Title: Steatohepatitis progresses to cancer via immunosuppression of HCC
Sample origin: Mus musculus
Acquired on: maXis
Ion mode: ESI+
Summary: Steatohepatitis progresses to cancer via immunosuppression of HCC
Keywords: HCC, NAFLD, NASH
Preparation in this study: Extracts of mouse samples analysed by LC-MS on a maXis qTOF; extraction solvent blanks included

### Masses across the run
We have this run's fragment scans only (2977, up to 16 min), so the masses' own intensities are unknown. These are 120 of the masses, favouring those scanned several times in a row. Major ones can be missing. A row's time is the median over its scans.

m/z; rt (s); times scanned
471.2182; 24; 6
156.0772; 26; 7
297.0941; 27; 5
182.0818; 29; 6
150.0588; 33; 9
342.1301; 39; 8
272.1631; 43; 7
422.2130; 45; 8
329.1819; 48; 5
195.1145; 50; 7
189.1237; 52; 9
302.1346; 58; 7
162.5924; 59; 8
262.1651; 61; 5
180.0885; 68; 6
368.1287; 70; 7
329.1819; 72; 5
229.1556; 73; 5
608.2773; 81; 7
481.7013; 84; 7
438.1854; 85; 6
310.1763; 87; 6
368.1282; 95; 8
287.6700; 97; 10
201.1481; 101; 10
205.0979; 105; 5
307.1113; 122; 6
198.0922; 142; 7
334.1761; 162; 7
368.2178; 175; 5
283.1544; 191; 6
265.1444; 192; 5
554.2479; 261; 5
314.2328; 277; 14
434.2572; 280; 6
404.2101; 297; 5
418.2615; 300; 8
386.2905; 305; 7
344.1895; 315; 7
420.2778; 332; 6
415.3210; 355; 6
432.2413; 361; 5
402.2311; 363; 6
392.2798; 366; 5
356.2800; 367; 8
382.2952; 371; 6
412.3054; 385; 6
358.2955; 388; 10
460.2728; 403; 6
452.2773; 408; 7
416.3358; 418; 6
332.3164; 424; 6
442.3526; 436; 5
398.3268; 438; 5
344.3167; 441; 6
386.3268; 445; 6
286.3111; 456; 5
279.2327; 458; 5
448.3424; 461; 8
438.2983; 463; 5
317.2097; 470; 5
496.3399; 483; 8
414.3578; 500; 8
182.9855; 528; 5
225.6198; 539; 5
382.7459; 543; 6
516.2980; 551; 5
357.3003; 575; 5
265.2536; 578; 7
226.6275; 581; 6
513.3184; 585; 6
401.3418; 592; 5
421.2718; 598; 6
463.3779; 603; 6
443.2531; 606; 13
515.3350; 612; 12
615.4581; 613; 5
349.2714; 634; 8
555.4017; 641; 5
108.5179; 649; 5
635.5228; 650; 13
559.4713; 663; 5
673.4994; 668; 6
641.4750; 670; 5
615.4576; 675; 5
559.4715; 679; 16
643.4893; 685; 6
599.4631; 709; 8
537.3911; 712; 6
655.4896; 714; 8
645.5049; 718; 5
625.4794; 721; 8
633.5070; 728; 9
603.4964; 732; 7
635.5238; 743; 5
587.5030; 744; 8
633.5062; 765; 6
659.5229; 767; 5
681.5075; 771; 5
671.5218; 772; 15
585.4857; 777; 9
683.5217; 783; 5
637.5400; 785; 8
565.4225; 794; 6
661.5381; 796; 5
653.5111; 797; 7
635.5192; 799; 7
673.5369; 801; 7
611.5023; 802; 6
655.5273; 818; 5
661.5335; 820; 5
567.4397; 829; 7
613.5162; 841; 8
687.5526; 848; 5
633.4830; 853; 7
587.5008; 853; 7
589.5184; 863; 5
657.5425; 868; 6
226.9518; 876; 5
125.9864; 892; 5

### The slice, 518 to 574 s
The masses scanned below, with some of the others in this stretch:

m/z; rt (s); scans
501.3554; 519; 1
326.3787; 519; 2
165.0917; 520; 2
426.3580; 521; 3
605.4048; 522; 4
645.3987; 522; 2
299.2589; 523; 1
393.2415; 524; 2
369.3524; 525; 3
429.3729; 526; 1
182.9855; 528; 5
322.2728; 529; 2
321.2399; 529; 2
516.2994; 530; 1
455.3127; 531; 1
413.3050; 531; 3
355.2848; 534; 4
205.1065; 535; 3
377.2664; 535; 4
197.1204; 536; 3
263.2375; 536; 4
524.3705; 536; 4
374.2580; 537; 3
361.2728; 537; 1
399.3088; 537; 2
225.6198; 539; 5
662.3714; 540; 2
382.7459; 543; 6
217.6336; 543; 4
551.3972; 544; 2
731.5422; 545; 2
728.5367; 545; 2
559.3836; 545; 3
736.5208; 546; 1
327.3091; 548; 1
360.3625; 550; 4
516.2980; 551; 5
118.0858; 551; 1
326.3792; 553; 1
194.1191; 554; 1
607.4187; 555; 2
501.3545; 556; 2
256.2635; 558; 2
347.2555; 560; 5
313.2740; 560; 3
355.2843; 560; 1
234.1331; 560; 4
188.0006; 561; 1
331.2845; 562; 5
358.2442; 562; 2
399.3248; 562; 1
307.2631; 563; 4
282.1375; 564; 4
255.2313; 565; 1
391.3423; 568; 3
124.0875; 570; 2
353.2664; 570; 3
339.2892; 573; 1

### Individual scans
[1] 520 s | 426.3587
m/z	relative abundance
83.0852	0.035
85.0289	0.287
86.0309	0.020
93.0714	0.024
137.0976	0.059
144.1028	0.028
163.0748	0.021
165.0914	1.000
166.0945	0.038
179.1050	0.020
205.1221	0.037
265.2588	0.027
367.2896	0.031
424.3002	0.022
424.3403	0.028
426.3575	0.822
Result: Ion formula C25H48NO4+; adduct and structure open. Likely class: Fatty Acyls.
Annotated peaks:
- 426.3575 = C25H48NO4+ precursor
- 165.0914 = C10H13O2+
- 85.0289 = C4H5O2+

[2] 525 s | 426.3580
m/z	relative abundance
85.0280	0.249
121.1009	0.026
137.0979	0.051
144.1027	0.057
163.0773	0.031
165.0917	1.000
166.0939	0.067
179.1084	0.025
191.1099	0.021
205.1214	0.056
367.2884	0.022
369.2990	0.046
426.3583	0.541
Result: Ion formula C25H48NO4+; adduct and structure open. Likely class: Fatty Acyls.
Annotated peaks:
- 426.3583 = C25H48NO4+ precursor
- 369.2990 = C22H41O4+
- 205.1214 = C13H17O2+
- 165.0917 = C10H13O2+
- 144.1027 = C7H14NO2+
- 85.0280 = C4H5O2+

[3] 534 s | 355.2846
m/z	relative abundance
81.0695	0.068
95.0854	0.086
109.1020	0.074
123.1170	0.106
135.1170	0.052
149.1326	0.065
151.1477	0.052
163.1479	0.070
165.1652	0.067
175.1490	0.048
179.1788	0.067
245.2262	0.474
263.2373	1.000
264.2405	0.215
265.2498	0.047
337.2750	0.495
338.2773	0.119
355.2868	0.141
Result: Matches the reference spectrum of MG 18:2: C21H38O4, ion [M+H]+. Compound class: monoacylglycerol.
Annotated peaks:
- 355.2868 = C21H39O4+ precursor
- 337.2750 = C21H37O3+
- 263.2373 = C18H31O+
- 245.2262 = C18H29+
- 179.1788 = C13H23+
- 175.1490 = C13H19+
- 163.1479 = C12H19+
- 151.1477 = C11H19+
- 149.1326 = C11H17+
- 135.1170 = C10H15+
- 123.1170 = C9H15+
- 109.1020 = C8H13+
- 95.0854 = C7H11+
- 81.0695 = C6H9+

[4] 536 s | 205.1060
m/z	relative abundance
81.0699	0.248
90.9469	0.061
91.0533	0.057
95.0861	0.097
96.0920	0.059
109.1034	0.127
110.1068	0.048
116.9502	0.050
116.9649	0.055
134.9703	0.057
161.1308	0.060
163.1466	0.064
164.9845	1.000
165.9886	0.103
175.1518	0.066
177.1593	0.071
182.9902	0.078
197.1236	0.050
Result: Small ions: 95.0861 C7H11+, 81.0699 C6H9+. Formula: undetermined. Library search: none.

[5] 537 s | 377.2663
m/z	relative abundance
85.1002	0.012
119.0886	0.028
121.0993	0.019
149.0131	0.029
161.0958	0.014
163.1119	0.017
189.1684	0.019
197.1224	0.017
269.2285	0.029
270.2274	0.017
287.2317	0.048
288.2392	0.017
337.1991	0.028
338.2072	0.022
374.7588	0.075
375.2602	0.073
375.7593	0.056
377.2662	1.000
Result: Appears at about the same time as scan 3, and the two masses fit one molecule, C21H38O4, as [M+H]+ there and [M+Na]+ here. From this scan alone: Small ions: 85.1002 C6H13+. Formula: undetermined. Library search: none.

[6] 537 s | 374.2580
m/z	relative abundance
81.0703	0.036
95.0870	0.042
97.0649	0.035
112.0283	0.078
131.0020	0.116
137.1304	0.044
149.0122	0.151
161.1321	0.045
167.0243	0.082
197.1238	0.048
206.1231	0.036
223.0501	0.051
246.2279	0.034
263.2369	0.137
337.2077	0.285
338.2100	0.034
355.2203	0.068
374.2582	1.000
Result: Small ions: 161.1321 C12H17+, 81.0703 C6H9+. Formula: undetermined. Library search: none.

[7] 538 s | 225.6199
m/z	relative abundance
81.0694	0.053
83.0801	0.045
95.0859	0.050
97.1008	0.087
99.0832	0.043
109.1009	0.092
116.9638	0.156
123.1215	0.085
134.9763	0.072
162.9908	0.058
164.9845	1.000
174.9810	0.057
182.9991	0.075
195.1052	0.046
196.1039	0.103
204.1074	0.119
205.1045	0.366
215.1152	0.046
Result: Formula: undetermined. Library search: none.

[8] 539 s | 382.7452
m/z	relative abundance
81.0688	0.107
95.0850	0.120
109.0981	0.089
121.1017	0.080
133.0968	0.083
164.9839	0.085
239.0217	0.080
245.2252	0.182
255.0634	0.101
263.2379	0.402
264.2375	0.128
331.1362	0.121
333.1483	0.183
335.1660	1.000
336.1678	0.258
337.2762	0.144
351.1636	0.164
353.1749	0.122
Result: Small ions: 133.0968 C5H13N2O2+, 121.1017 C9H13+, 95.0850 C7H11+. Formula: undetermined. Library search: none.

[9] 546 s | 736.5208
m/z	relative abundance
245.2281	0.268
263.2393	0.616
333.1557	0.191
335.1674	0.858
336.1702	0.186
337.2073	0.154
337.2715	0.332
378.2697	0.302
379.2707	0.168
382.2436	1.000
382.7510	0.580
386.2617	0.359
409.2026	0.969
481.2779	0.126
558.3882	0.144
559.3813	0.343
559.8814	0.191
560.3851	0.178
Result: Formula: undetermined. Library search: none.

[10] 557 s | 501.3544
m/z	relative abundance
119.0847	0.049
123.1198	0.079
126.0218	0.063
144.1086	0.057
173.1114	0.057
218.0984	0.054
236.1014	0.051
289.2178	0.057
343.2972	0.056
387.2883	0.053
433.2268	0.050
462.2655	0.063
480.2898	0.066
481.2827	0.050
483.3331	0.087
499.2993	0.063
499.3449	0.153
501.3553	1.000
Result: Formula: undetermined. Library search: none.

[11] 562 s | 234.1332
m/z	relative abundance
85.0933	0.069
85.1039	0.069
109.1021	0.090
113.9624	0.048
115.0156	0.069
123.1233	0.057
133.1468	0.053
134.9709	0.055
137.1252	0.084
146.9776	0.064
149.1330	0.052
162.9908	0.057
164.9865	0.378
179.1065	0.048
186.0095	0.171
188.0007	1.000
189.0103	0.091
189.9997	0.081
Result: Small ions: 149.1330 C11H17+, 109.1021 C8H13+. Formula: undetermined. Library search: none.

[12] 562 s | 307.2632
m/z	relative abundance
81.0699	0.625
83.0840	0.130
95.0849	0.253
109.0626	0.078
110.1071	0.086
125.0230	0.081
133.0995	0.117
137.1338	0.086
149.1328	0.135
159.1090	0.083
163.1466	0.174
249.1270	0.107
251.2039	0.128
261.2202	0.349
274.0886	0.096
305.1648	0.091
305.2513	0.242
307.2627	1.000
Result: Ion formula C20H35O2+; adduct and structure open.

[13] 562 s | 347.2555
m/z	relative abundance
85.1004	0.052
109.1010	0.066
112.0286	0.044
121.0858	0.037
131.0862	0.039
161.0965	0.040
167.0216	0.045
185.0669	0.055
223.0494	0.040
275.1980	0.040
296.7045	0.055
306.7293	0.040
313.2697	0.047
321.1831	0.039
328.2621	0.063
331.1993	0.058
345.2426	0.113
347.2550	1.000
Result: Mass differences fit H2S to 313.2697. Small ions: 131.0862 C10H11+, 121.0858 C5H13O3+, 109.1010 C8H13+, 85.1004 C6H13+. Formula: undetermined. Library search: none.

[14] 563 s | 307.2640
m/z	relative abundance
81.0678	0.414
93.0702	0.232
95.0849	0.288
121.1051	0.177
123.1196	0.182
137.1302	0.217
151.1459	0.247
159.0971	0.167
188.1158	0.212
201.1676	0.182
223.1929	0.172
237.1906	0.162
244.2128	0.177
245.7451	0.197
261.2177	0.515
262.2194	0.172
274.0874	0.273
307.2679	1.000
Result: Small ions: 95.0849 C7H11+, 93.0702 C7H9+. Formula: undetermined. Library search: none.

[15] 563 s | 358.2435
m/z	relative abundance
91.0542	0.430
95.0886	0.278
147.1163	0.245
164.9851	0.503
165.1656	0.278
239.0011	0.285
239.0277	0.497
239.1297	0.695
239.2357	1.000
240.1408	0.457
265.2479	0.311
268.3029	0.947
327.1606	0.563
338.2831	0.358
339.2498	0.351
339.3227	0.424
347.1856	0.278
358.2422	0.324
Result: Ion formula probably C15H36NO8+. This spectrum alone may not be enough to confirm it. Some main peaks are unassigned, so the spectrum may be mixed.

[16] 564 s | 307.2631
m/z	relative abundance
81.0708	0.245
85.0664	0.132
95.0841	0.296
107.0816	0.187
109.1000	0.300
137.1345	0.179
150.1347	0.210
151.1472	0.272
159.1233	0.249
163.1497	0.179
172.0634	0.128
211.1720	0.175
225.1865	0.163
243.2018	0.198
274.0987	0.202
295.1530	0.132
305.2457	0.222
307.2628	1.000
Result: Ion formula C20H35O2+; adduct and structure open. Some main peaks are unassigned, so the spectrum may be mixed.

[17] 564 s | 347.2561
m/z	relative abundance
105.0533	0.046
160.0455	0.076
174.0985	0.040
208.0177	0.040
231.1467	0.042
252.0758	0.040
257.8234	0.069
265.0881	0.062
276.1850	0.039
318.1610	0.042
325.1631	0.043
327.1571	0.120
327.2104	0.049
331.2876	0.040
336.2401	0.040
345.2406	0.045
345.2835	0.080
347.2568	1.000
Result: Ion formula probably C22H35O3+. A better scan would help confirm this.

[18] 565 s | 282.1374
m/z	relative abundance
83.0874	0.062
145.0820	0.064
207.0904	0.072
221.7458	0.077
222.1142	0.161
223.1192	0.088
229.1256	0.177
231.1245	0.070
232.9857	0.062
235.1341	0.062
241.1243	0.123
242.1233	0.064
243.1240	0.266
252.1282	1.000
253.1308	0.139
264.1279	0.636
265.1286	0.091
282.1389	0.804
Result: Mass differences fit H2O to 264.1279, CH2O to 252.1282. Ranked ion formulas (unconfirmed): C11H24NO5S+, score 0.09. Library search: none.

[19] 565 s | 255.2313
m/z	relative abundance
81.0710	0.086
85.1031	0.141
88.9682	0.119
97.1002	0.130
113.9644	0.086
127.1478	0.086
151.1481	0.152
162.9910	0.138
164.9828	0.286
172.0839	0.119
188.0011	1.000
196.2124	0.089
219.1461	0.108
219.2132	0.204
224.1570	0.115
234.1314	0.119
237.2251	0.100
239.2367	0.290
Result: Ion formula probably C16H31O2+. Some main peaks are unassigned, so the spectrum may be mixed.

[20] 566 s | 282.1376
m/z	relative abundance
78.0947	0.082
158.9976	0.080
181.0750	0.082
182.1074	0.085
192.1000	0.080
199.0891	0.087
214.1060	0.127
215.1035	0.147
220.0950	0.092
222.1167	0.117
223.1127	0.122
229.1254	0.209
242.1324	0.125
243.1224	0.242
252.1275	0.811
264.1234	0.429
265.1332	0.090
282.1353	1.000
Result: Mass differences fit CH2O to 252.1275, C2H4O2 to 222.1167. Formula: undetermined. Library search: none.

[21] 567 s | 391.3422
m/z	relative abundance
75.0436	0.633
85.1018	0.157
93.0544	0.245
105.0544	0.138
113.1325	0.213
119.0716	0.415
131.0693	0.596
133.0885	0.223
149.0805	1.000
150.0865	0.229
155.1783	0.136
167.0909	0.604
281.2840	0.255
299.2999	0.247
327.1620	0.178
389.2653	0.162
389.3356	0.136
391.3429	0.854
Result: Ion formula probably C22H47O5+.
Annotated peaks:
- 391.3429 = C22H47O5+ precursor
- 281.2840 = C19H37O+
- 167.0909 = C6H15O5+
- 149.0805 = C6H13O4+
- 131.0693 = C6H11O3+
- 113.1325 = C8H17+
- 105.0544 = C4H9O3+
- 93.0544 = C3H9O3+
- 85.1018 = C6H13+
- 75.0436 = C3H7O2+
Chance of each structure for C22H46O5 [M+H]+:
- 3-(3-hexadecoxy-2-hydroxypropoxy)propane-1,2-diol, CCCCCCCCCCCCCCCCOCC(O)COCC(O)CO: 0.19
- CC(C)CCCC(C)CCCC(C)CCCOCC(O)COCC(O)CO: 0.05
- 3-(3-hexadecoxy-3-hydroxypropoxy)propane-1,1-diol, CCCCCCCCCCCCCCCCOC(O)CCOCCC(O)O: 0.04
- 3-(2-hexadecoxy-3-hydroxypropoxy)propane-1,2-diol, CCCCCCCCCCCCCCCCOC(CO)COCC(O)CO: 0.03
- 3-(1-butoxy-3-dodecoxypropan-2-yl)oxypropane-1,2-diol, CCCCCCCCCCCCOCC(COCCCC)OCC(O)CO: 0.03
- other: 0.66

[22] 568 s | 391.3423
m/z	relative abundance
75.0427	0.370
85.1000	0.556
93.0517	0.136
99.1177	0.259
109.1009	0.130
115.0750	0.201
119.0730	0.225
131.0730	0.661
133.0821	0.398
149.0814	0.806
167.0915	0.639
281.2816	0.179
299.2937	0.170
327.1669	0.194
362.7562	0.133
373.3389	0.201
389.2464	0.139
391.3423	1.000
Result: Ion formula probably C22H47O5+. A better scan would help confirm this.

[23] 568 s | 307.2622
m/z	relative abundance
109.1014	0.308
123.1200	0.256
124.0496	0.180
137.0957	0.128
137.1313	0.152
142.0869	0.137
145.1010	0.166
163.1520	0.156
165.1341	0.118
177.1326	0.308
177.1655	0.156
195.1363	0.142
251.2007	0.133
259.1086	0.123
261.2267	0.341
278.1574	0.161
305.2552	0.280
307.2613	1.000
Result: Ion formula C20H35O2+; adduct and structure open.

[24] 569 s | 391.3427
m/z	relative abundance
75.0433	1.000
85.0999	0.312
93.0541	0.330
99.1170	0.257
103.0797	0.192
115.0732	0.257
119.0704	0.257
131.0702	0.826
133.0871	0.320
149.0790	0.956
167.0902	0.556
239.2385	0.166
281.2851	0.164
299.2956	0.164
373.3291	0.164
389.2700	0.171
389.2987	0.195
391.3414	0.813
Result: Ion formula probably C22H47O5+. A better scan would help confirm this.
Annotated peaks:
- 391.3414 = C22H47O5+ precursor
- 373.3291 = C22H45O4+
- 299.2956 = C19H39O2+
- 281.2851 = C19H37O+
- 131.0702 = C6H11O3+
- 119.0704 = C5H11O3+
- 99.1170 = C7H15+
- 93.0541 = C3H9O3+
- 75.0433 = C3H7O2+
Chance of each structure for C22H46O5 [M+H]+:
- CC(C)CCCC(C)CCCC(C)CCCOCC(O)COCC(O)CO: 0.15
- 3-(3-hexadecoxy-2-hydroxypropoxy)propane-1,2-diol, CCCCCCCCCCCCCCCCOCC(O)COCC(O)CO: 0.13
- other: 0.72

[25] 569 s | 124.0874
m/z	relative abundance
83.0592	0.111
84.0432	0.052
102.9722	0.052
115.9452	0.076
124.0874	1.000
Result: Ion formula probably C6H10N3+. A better scan would help confirm this.

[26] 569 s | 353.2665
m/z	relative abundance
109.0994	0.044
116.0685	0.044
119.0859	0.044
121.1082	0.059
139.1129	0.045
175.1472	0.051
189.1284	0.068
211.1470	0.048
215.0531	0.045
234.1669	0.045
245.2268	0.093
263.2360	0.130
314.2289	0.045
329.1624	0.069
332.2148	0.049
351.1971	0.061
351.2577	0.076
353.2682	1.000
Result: Ion formula probably C21H37O4+. A better scan would help confirm this.

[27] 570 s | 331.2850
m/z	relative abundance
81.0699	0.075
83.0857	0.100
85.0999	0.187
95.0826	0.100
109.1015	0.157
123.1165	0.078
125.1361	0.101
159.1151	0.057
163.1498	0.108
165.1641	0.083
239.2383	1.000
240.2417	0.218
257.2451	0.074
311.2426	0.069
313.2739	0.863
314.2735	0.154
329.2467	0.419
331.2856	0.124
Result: Ion formula C19H39O4+; adduct and structure open. A better scan would help confirm this.
Annotated peaks:
- 331.2856 = C19H39O4+ precursor
- 313.2739 = C19H37O3+
- 239.2383 = C16H31O+
- 165.1641 = C12H21+
- 123.1165 = C9H15+
- 109.1015 = C8H13+
- 83.0857 = C6H11+
- 81.0699 = C6H9+

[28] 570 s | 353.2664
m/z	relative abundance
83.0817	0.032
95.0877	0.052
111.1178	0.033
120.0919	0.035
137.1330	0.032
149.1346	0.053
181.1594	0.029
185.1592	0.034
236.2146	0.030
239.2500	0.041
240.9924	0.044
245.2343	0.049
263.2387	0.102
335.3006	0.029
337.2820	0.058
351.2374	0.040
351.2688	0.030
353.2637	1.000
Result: Small ions: 137.1330 C10H17+, 111.1178 C8H15+. Formula: undetermined. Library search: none.

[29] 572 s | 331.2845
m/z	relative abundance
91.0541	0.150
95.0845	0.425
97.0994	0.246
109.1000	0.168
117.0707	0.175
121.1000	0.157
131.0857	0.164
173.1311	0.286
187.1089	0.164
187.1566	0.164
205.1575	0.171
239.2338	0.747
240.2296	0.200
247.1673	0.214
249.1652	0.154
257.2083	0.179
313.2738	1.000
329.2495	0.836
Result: A weak lead: MG 16:0, C19H38O4, [M+H]+. Some main peaks are unassigned, so the spectrum may be mixed.

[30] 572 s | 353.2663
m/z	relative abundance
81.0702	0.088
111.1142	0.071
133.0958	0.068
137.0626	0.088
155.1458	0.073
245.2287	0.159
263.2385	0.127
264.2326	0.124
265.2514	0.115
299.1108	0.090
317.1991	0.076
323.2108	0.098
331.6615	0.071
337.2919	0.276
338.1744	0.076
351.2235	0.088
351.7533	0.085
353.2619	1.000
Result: Small ions: 81.0702 C6H9+. Formula: undetermined. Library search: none.

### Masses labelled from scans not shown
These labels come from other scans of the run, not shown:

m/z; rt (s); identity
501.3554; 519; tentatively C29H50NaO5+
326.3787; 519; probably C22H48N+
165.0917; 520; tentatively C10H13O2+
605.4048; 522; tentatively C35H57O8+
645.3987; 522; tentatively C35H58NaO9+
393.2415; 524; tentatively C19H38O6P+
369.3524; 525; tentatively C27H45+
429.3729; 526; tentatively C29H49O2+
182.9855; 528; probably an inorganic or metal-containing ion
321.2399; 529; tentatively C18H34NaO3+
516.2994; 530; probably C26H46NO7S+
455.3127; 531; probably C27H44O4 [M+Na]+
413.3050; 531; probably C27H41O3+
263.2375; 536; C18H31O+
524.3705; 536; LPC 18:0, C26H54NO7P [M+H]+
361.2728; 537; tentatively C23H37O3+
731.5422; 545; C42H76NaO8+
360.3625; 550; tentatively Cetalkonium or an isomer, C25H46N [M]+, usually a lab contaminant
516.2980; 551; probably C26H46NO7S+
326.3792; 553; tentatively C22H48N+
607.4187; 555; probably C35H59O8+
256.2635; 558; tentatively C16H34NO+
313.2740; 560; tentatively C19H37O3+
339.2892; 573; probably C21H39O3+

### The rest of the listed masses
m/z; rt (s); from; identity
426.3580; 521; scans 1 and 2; C25H48NO4+
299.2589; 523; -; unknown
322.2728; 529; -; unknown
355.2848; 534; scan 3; putatively MG 18:2, C21H38O4 [M+H]+
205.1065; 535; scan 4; unknown
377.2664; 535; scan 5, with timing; probably [M+Na]+ of the molecule that gives 355.2848 (putatively MG 18:2)
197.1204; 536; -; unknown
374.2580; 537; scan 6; unknown
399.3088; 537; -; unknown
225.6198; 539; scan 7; unknown
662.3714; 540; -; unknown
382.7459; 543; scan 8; unknown
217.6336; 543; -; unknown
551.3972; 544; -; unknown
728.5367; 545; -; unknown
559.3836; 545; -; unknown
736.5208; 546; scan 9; unknown
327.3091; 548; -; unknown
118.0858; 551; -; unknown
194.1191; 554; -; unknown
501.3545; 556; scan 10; unknown
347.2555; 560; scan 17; tentatively C22H35O3+
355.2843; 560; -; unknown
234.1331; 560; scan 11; unknown
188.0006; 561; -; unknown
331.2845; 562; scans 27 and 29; tentatively MG 16:0, C19H38O4 [M+H]+ (the spectrum may be mixed)
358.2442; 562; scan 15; tentatively C15H36NO8+ (the spectrum may be mixed)
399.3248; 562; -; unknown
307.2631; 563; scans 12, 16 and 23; probably C20H35O2+
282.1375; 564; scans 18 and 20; unknown
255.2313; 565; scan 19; tentatively C16H31O2+ (the spectrum may be mixed)
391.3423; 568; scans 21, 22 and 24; tentatively C22H47O5+
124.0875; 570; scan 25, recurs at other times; tentatively C6H10N3+ (perhaps background, or a peak's tail)
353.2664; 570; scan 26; tentatively C21H37O4+

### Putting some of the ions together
- At 534 s, 2 masses probably come from one molecule, putatively MG 18:2 (C21H38O4): 355.2848 [M+H]+ and 377.2664 [M+Na]+.